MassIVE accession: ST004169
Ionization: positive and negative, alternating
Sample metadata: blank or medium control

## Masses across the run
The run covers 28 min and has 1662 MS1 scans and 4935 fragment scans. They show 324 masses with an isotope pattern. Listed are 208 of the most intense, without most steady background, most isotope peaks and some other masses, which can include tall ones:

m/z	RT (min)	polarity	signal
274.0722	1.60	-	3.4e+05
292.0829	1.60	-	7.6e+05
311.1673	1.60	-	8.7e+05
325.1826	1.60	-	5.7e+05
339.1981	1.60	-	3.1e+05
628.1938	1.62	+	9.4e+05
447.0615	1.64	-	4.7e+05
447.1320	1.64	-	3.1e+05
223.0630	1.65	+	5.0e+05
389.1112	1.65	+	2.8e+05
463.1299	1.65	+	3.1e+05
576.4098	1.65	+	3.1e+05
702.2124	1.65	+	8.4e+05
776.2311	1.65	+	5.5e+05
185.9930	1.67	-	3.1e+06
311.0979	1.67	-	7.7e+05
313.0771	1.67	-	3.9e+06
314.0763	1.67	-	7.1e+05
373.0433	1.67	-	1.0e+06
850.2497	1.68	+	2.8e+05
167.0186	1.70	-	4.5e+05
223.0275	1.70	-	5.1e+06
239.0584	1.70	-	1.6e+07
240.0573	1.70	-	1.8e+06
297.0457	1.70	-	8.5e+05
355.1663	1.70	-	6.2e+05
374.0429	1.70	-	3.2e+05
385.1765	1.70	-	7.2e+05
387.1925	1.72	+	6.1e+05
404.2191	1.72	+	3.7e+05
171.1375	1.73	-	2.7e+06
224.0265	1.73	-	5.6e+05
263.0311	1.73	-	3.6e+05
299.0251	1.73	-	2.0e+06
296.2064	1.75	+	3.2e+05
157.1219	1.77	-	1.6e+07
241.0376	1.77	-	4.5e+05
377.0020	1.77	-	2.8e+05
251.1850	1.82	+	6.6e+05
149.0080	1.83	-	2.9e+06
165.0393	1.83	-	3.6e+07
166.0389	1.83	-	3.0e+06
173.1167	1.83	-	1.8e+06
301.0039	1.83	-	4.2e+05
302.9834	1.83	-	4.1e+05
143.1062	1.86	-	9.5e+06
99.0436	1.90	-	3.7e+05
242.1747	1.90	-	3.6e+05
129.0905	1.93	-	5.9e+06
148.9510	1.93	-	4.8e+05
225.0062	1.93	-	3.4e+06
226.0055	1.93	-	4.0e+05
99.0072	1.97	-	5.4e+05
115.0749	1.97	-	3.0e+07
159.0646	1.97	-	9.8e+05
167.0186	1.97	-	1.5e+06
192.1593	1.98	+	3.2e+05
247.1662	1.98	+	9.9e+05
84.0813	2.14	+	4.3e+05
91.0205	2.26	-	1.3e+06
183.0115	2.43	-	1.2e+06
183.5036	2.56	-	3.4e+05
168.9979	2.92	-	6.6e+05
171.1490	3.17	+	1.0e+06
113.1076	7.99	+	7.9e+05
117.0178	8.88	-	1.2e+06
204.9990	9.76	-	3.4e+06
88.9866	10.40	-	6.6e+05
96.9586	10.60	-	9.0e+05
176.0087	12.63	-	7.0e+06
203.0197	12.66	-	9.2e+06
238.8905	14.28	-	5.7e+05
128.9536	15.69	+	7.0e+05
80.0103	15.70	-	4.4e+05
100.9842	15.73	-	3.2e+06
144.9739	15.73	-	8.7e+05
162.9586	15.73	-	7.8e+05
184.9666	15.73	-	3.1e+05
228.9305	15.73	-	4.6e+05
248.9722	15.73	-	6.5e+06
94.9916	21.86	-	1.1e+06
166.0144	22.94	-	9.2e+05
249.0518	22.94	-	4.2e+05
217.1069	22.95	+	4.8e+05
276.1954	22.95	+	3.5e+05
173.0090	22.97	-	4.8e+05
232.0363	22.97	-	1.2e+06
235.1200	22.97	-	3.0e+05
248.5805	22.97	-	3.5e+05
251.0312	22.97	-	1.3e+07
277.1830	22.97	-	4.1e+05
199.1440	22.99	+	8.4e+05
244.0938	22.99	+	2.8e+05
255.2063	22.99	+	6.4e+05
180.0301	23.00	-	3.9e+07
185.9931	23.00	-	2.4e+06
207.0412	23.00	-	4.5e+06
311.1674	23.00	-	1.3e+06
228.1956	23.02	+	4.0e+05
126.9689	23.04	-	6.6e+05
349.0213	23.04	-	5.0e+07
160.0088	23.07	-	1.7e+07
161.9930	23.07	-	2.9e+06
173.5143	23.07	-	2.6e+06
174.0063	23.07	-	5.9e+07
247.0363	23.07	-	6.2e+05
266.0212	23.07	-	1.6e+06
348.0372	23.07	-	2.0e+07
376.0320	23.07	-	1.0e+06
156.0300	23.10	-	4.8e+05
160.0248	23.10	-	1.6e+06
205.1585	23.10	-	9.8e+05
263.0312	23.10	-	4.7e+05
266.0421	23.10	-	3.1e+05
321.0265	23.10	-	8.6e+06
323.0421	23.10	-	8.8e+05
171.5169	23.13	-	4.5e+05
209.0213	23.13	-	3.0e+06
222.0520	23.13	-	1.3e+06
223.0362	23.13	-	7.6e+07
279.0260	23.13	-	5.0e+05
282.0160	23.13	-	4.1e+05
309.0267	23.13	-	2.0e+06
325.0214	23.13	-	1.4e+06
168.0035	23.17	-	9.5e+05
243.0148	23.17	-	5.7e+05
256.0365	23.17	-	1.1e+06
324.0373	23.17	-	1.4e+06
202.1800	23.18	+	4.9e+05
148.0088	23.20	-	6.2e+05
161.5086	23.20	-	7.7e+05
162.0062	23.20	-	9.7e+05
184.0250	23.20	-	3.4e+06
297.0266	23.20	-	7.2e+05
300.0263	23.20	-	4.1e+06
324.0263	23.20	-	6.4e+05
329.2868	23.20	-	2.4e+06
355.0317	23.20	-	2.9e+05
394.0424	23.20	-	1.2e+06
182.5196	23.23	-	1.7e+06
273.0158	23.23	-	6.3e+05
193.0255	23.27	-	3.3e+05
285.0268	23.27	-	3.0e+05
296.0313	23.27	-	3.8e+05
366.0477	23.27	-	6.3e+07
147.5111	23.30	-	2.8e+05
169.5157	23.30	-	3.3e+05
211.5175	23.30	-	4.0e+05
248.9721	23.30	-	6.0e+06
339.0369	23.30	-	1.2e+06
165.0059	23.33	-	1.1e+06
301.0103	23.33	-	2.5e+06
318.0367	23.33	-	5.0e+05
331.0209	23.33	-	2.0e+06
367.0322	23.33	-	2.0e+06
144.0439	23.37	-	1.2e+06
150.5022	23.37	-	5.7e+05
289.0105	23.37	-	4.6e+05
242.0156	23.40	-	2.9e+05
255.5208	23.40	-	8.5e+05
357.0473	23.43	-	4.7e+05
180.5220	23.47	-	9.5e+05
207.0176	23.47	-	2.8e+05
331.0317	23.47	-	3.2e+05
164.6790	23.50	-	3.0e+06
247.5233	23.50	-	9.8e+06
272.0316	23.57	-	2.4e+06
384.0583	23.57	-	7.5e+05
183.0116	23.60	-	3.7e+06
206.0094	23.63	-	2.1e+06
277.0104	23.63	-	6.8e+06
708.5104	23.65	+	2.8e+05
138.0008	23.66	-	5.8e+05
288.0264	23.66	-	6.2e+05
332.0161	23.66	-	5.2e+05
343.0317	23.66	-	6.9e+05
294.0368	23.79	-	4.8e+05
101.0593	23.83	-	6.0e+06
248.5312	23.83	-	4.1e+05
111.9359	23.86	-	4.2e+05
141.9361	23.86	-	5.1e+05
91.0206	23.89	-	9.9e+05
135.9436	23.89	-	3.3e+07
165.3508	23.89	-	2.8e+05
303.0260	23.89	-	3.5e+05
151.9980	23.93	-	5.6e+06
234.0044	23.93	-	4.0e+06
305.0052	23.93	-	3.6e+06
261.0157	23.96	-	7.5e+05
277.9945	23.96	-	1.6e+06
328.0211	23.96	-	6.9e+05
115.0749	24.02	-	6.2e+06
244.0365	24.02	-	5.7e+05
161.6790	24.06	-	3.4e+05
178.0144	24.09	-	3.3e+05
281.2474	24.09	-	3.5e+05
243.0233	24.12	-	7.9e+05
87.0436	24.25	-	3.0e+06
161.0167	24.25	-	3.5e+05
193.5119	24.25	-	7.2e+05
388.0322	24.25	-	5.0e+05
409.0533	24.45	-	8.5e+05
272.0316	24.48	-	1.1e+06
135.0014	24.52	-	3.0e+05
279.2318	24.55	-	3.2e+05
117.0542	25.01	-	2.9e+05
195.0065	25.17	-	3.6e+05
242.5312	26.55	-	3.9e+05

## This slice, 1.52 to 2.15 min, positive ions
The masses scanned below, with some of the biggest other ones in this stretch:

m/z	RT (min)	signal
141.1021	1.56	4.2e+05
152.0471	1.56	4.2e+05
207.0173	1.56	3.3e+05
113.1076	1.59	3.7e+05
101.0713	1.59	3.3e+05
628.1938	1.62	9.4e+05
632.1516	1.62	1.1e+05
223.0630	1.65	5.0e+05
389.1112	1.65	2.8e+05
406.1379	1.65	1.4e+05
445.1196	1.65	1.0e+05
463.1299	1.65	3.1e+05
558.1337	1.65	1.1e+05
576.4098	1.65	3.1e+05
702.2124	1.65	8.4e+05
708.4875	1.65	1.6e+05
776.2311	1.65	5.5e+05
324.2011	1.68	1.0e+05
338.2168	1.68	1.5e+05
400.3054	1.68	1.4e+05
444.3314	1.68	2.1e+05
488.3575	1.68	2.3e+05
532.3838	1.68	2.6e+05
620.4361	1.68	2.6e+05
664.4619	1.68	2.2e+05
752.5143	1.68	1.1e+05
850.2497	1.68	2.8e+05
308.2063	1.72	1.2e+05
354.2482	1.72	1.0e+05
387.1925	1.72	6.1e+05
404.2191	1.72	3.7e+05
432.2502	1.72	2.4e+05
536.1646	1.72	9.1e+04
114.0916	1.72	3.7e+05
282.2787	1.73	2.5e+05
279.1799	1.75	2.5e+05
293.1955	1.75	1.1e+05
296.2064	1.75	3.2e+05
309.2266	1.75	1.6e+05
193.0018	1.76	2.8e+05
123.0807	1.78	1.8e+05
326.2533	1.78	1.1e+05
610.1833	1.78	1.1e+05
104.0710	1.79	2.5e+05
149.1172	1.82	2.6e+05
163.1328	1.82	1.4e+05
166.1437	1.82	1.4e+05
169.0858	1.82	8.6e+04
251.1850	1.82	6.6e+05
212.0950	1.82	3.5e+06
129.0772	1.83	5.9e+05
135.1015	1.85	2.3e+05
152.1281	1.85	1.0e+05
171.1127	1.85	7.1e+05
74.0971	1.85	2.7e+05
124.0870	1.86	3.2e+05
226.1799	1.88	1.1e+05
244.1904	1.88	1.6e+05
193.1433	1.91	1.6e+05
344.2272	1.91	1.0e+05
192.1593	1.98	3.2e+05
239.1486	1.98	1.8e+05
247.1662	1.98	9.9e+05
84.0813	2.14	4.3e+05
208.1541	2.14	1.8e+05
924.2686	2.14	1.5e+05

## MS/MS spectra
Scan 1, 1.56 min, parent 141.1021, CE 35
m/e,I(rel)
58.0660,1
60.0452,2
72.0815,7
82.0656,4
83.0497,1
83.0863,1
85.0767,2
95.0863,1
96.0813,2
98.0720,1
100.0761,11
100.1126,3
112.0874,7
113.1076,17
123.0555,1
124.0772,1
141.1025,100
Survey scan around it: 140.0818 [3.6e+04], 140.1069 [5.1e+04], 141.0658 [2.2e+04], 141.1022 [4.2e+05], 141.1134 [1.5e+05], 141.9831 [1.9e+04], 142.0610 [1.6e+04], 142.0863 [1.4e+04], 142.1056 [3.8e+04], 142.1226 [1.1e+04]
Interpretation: The ion is C7H13N2O+.

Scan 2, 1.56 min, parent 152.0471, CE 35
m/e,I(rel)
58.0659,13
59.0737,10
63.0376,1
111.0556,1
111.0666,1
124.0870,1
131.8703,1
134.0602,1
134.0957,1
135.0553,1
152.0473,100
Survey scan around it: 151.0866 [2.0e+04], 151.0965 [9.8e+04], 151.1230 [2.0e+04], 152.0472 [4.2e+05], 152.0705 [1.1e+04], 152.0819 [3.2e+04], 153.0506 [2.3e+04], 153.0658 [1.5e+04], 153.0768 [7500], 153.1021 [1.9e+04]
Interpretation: [M+K]+ of C6H11NO; best candidate, uncertain: Caprolactam, OC1=NCCCCC1. Another ion of the same compound would help confirm this.

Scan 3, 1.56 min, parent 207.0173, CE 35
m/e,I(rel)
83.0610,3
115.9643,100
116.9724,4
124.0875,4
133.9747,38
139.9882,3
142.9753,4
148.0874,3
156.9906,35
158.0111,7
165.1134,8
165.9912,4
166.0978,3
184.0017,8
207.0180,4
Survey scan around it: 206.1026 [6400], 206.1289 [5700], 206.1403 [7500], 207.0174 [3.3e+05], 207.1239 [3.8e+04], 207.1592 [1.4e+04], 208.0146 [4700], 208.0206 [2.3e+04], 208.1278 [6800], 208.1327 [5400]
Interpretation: Likely inorganic or metal-containing ion.

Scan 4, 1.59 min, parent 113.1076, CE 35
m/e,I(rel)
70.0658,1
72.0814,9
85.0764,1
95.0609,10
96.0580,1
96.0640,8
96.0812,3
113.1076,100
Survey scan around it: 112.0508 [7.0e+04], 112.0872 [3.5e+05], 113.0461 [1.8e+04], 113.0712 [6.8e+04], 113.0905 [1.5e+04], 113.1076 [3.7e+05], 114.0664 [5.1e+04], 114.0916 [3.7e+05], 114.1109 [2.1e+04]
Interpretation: The ion is C6H13N2+.

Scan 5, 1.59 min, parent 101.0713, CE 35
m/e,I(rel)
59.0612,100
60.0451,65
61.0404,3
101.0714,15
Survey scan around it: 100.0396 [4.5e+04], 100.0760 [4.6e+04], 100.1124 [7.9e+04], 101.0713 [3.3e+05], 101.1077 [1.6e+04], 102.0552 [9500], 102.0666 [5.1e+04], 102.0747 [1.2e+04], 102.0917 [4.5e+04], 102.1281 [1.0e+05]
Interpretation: The ion is C4H9N2O+.

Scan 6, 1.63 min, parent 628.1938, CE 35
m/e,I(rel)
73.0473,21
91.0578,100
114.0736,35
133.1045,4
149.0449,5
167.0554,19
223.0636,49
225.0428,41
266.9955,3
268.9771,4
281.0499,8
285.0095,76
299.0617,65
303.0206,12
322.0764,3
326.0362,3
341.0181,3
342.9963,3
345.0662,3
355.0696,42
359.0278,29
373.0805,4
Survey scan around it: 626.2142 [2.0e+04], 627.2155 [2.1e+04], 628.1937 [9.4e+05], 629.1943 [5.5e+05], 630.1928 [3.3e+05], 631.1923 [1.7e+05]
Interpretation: Likely siloxane background ion.

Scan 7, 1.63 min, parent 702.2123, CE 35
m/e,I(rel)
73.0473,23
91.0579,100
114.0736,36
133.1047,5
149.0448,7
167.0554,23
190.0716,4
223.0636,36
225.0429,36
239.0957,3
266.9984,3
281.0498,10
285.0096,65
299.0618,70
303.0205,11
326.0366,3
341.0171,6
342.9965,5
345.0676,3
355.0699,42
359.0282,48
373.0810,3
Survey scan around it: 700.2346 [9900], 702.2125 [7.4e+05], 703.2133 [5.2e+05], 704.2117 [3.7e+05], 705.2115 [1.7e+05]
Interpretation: Likely siloxane background ion.

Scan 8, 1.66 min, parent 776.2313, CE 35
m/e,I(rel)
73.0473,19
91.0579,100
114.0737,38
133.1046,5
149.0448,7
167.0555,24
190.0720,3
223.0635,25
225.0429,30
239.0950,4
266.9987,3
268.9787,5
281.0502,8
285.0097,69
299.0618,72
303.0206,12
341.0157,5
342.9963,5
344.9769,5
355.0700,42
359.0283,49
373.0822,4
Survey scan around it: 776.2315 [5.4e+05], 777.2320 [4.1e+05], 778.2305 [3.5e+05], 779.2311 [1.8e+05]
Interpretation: Likely siloxane background ion.

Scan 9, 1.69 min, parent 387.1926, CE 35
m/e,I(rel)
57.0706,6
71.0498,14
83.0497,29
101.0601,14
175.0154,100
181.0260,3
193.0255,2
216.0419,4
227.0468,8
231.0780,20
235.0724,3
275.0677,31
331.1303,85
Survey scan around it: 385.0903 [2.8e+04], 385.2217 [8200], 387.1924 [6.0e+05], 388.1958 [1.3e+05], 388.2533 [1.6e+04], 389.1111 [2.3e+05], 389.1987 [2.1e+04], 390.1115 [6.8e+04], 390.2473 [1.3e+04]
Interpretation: Best ion formula, uncertain: C21H27N2O5+.

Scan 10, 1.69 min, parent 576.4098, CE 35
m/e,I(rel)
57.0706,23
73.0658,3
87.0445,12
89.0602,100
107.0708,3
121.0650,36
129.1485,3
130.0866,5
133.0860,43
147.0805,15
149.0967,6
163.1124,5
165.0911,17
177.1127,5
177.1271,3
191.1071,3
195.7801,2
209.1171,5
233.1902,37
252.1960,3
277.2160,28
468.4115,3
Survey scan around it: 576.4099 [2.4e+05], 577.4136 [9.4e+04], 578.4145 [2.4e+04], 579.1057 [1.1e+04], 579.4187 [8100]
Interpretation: [M+NH4]+ of C30H54O9, probably Anapoe-X-114, CC(C)(C)CC(C)(C)c1ccc(OCCOCCOCCOCCOCCOCCOCCOCCO)cc1.
Candidates for C30H54O9 [M+NH4]+, with the chance of each: Anapoe-X-114, CC(C)(C)CC(C)(C)c1ccc(OCCOCCOCCOCCOCCOCCOCCOCCO)cc1 (0.71); other (0.29)

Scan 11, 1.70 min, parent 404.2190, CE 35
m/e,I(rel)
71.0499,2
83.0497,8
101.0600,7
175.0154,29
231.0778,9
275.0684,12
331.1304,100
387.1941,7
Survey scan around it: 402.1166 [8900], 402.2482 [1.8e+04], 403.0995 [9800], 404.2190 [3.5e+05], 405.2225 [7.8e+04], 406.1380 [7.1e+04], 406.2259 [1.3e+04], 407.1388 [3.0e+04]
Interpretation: Likely metal adduct ion.

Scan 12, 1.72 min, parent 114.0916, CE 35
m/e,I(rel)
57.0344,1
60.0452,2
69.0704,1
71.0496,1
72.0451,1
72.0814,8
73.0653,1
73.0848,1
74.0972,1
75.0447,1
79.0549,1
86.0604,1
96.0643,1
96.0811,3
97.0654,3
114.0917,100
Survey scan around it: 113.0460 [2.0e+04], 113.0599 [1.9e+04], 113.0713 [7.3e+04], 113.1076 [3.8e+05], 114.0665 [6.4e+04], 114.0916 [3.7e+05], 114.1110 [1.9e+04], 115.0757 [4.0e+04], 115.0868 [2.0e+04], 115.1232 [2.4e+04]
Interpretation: [M+H]+ of C6H11NO; best candidate, uncertain: Caprolactam, OC1=NCCCCC1. Class: Lactams.
Candidates for C6H11NO [M+H]+, with the chance of each: Caprolactam, OC1=NCCCCC1 (0.57); 4-iminohexan-2-one, CCC(=N)CC(C)=O (0.03); other (0.40)

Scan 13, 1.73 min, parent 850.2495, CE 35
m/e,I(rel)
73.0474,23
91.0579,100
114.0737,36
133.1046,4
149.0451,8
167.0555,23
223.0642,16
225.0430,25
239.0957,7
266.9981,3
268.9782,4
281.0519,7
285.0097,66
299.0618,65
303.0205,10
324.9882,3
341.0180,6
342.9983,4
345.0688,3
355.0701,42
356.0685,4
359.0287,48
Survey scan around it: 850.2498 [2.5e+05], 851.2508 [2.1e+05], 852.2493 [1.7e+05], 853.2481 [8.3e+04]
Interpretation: Likely siloxane background ion.

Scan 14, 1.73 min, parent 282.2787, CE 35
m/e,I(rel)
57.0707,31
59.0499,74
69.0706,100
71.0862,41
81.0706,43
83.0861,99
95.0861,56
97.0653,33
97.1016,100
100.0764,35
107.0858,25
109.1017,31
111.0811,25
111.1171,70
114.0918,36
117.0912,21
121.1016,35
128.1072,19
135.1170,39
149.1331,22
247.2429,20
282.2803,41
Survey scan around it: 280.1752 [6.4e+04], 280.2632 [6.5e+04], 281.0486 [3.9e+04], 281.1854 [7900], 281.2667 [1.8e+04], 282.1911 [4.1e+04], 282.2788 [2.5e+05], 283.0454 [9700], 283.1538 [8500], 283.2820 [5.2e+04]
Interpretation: Ion C18H36NO+, likely [M+H]+ of C18H35NO; structure open. Class: Fatty Acyls. A better scan would help confirm this.

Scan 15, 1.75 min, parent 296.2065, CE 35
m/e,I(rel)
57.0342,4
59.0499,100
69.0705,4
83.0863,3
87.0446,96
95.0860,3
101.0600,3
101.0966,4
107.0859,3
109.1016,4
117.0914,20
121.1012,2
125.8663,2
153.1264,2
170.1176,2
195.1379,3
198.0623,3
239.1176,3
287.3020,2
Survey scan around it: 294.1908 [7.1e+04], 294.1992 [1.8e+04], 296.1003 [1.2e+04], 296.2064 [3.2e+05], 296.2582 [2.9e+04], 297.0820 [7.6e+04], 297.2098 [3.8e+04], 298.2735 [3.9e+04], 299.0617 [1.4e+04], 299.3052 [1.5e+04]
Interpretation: Ion C13H30NO6+, likely [M+NH4]+ of C13H26O6; structure open.
Candidates for C13H26O6 [M+NH4]+, with the chance of each: CC(O)COC(C)COC(C)COC(C)COC=O (in silico) (0.12); other (0.88)

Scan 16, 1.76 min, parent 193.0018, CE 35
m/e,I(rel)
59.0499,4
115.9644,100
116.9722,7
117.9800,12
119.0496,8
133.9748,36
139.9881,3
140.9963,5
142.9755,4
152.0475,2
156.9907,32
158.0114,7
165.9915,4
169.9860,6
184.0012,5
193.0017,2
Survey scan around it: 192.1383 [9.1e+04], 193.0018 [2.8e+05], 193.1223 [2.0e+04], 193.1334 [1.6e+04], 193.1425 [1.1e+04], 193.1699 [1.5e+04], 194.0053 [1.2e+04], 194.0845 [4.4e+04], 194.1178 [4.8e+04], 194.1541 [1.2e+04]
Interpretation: Likely inorganic or metal-containing ion.

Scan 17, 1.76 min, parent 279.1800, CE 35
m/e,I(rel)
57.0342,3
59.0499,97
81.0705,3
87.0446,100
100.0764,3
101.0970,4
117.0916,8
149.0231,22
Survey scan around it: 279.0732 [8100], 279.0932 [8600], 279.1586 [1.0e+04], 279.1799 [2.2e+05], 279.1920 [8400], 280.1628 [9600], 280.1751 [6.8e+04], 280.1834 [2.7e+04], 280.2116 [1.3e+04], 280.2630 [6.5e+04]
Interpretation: Comes out with scan 15, and together they fit one molecule, C13H26O6, as [M+NH4]+ there and [M+H]+ here. The ion is then C13H27O6+.
Candidates for C13H26O6 [M+H]+, with the chance of each: CC(O)COC(C)COC(C)COC(C)COC=O (in silico) (0.11); CC(COC(C)COC(C)COC(C)CO)OC=O (in silico) (0.03); other (0.86)

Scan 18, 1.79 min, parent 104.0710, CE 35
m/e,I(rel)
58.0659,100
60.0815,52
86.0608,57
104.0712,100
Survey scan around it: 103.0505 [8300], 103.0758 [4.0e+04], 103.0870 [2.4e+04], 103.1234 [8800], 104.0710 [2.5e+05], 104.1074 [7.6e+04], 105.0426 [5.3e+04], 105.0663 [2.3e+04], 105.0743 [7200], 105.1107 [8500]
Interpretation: The ion is C4H10NO2+.
Candidates for C4H9NO2 [M+H]+, with the chance of each: azetidin-1-ylmethanediol, OC(O)N1CCC1 (0.09); 3-amino-1-hydroxybutan-2-one, CC(N)C(=O)CO (0.06); other (0.85)

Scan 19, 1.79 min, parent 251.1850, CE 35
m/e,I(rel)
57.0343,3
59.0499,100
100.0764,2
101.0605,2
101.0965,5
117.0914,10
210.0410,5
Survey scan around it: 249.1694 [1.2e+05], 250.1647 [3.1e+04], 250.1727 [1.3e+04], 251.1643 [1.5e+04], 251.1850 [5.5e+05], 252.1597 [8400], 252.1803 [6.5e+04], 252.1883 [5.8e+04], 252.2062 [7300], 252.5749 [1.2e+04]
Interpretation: [M+H]+ of C12H26O5; best candidate, uncertain: Tetrapropylene glycol, CC(O)COC(C)COC(C)COC(C)CO. Class: Organooxygen compounds.
Candidates for C12H26O5 [M+H]+, with the chance of each: Tetrapropylene glycol, CC(O)COC(C)COC(C)COC(C)CO (0.52); CC(O)COCC(C)OC(C)COCC(C)O (0.07); 1-[2-[2-(2-hydroxypropoxy)propoxy]propoxy]propan-2-ol, CC(O)COCC(C)OCC(C)OCC(C)O (0.06); 3-[3-[3-(3-hydroxypropoxy)propoxy]propoxy]propan-1-ol, OCCCOCCCOCCCOCCCO (0.04); other (0.31)

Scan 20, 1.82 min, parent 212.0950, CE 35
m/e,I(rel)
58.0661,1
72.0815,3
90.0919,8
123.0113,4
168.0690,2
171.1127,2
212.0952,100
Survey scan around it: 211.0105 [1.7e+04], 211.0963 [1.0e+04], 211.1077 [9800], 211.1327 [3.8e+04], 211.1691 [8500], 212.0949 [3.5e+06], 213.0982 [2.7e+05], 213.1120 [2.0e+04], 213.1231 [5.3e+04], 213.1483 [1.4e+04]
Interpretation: The ion is C7H18NO4S+. Class: Organic sulfonic acids and derivatives.

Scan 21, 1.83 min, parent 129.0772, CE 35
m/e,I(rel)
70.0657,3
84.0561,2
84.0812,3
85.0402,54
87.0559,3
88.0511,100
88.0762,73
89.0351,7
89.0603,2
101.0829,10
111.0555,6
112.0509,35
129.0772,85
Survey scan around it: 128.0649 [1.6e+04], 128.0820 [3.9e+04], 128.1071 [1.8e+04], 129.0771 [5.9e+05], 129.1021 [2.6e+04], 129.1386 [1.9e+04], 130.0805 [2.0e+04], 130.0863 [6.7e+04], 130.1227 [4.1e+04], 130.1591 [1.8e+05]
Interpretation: The ion is C4H9N4O+.

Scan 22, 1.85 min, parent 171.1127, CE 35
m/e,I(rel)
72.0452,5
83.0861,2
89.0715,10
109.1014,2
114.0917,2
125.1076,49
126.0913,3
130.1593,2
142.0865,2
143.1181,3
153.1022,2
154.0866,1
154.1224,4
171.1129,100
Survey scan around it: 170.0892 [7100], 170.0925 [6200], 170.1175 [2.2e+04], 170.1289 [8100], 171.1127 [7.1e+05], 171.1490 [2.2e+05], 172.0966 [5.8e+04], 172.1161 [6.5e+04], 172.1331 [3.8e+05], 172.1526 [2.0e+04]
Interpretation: The ion is C8H15N2O2+.
Candidates for C8H14N2O2 [M+H]+, with the chance of each: 2-methyl-5-propan-2-yl-2,5-dihydropyrazine-3,6-diol, CC1N=C(O)C(C(C)C)N=C1O (0.08); 1,5-diazecane-2,6-dione, O=C1CCCCNC(=O)CCN1 (0.05); other (0.87)

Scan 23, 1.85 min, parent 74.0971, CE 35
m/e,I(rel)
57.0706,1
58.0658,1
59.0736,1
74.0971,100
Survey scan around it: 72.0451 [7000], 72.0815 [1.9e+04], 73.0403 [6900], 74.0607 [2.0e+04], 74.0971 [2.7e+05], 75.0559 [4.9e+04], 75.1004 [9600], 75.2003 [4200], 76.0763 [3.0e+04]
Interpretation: The ion is C4H12N+.

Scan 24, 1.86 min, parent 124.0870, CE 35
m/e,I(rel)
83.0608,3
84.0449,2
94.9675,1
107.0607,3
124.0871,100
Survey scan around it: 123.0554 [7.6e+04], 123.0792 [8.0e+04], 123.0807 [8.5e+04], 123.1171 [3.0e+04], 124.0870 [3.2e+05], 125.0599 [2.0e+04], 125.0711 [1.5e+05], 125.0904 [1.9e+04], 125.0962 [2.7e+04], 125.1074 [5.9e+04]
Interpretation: The ion is C6H10N3+. Class: Diazines.

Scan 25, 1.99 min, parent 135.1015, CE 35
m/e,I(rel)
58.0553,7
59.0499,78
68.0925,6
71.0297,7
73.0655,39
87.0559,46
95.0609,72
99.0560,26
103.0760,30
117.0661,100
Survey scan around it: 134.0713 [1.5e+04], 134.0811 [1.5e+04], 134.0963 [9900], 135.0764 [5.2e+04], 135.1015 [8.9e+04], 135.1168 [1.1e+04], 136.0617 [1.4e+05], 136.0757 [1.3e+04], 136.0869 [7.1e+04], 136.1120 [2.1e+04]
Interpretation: Best ion formula, uncertain: C6H15O3+. Much of the strong signal is not assigned to this ion.

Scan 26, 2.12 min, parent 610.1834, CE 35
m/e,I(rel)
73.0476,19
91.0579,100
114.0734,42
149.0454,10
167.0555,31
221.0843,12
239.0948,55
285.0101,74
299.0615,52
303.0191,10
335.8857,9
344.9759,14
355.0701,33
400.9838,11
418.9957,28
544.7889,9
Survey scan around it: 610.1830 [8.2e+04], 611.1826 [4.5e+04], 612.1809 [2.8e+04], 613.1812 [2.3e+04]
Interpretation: Likely siloxane background ion.

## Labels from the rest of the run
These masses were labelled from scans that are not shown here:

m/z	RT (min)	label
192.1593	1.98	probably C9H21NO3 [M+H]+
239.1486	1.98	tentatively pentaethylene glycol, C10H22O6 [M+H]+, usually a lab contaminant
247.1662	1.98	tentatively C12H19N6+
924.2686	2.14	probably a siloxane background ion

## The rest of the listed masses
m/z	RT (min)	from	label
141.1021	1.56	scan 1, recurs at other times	C7H13N2O+ (perhaps background, or a peak's tail)
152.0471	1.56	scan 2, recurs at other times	tentatively Caprolactam, C6H11NO [M+K]+, usually a lab contaminant (perhaps background, or a peak's tail)
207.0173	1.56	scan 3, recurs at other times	probably an inorganic or metal-containing ion (perhaps background, or a peak's tail)
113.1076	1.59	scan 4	probably C6H13N2+
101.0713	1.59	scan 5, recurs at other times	C4H9N2O+ (perhaps background, or a peak's tail)
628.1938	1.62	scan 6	probably a siloxane background ion
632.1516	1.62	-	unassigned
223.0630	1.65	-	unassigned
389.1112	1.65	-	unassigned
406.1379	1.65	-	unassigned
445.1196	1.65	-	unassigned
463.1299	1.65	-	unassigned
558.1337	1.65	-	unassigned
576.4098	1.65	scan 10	likely Anapoe-X-114, C30H54O9 [M+NH4]+, usually a lab contaminant
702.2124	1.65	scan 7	probably a siloxane background ion
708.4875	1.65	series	probably an ethoxylated polymer, one of a series 44.026 Da apart in neutral mass
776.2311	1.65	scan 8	probably a siloxane background ion
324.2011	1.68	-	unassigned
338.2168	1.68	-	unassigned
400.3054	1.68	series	probably an ethoxylated polymer, one of a series 44.026 Da apart in neutral mass
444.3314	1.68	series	probably an ethoxylated polymer, one of a series 44.026 Da apart in neutral mass
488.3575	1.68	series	probably an ethoxylated polymer, one of a series 44.026 Da apart in neutral mass
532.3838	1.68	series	probably an ethoxylated polymer, one of a series 44.026 Da apart in neutral mass
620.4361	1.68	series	probably an ethoxylated polymer, one of a series 44.026 Da apart in neutral mass
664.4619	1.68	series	probably an ethoxylated polymer, one of a series 44.026 Da apart in neutral mass
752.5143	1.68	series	probably an ethoxylated polymer, one of a series 44.026 Da apart in neutral mass
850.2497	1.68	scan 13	probably a siloxane background ion
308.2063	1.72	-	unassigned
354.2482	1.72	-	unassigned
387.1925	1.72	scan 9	tentatively C21H27N2O5+
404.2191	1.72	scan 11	probably a metal adduct ion
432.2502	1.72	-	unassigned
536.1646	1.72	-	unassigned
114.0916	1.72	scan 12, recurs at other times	tentatively Caprolactam, C6H11NO [M+H]+, usually a lab contaminant (perhaps background, or a peak's tail)
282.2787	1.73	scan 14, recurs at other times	probably C18H35NO [M+H]+ (perhaps background, or a peak's tail)
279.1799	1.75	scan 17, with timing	probably [M+H]+ of the molecule that gives 296.2064 (C13H26O6)
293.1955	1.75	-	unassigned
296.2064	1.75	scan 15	probably C13H26O6 [M+NH4]+
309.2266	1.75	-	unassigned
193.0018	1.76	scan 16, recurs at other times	probably an inorganic or metal-containing ion (perhaps background, or a peak's tail)
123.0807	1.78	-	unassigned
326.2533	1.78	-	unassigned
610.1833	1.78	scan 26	probably a siloxane background ion
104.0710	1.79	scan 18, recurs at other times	C4H10NO2+ (perhaps background, or a peak's tail)
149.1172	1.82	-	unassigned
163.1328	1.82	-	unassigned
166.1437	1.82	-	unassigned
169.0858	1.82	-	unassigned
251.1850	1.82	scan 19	tentatively Tetrapropylene glycol, C12H26O5 [M+H]+, usually a lab contaminant
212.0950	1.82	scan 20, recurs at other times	C7H18NO4S+ (perhaps background, or a peak's tail)
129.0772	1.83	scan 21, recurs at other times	C4H9N4O+ (perhaps background, or a peak's tail)
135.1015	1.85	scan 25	tentatively C6H15O3+ (the spectrum may be mixed)
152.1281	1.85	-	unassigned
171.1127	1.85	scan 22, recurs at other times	C8H15N2O2+ (perhaps background, or a peak's tail)
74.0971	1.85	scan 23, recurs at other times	C4H12N+ (perhaps background, or a peak's tail)
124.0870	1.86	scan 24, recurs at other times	C6H10N3+ (perhaps background, or a peak's tail)
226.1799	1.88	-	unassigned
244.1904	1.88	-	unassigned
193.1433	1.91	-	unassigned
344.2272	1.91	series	probably an ethoxylated polymer, one of a series 44.026 Da apart in neutral mass
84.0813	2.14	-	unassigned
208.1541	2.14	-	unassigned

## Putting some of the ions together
- At 1.75 min, 2 masses probably come from one molecule, C13H26O6: 296.2064 [M+NH4]+ and 279.1799 [M+H]+.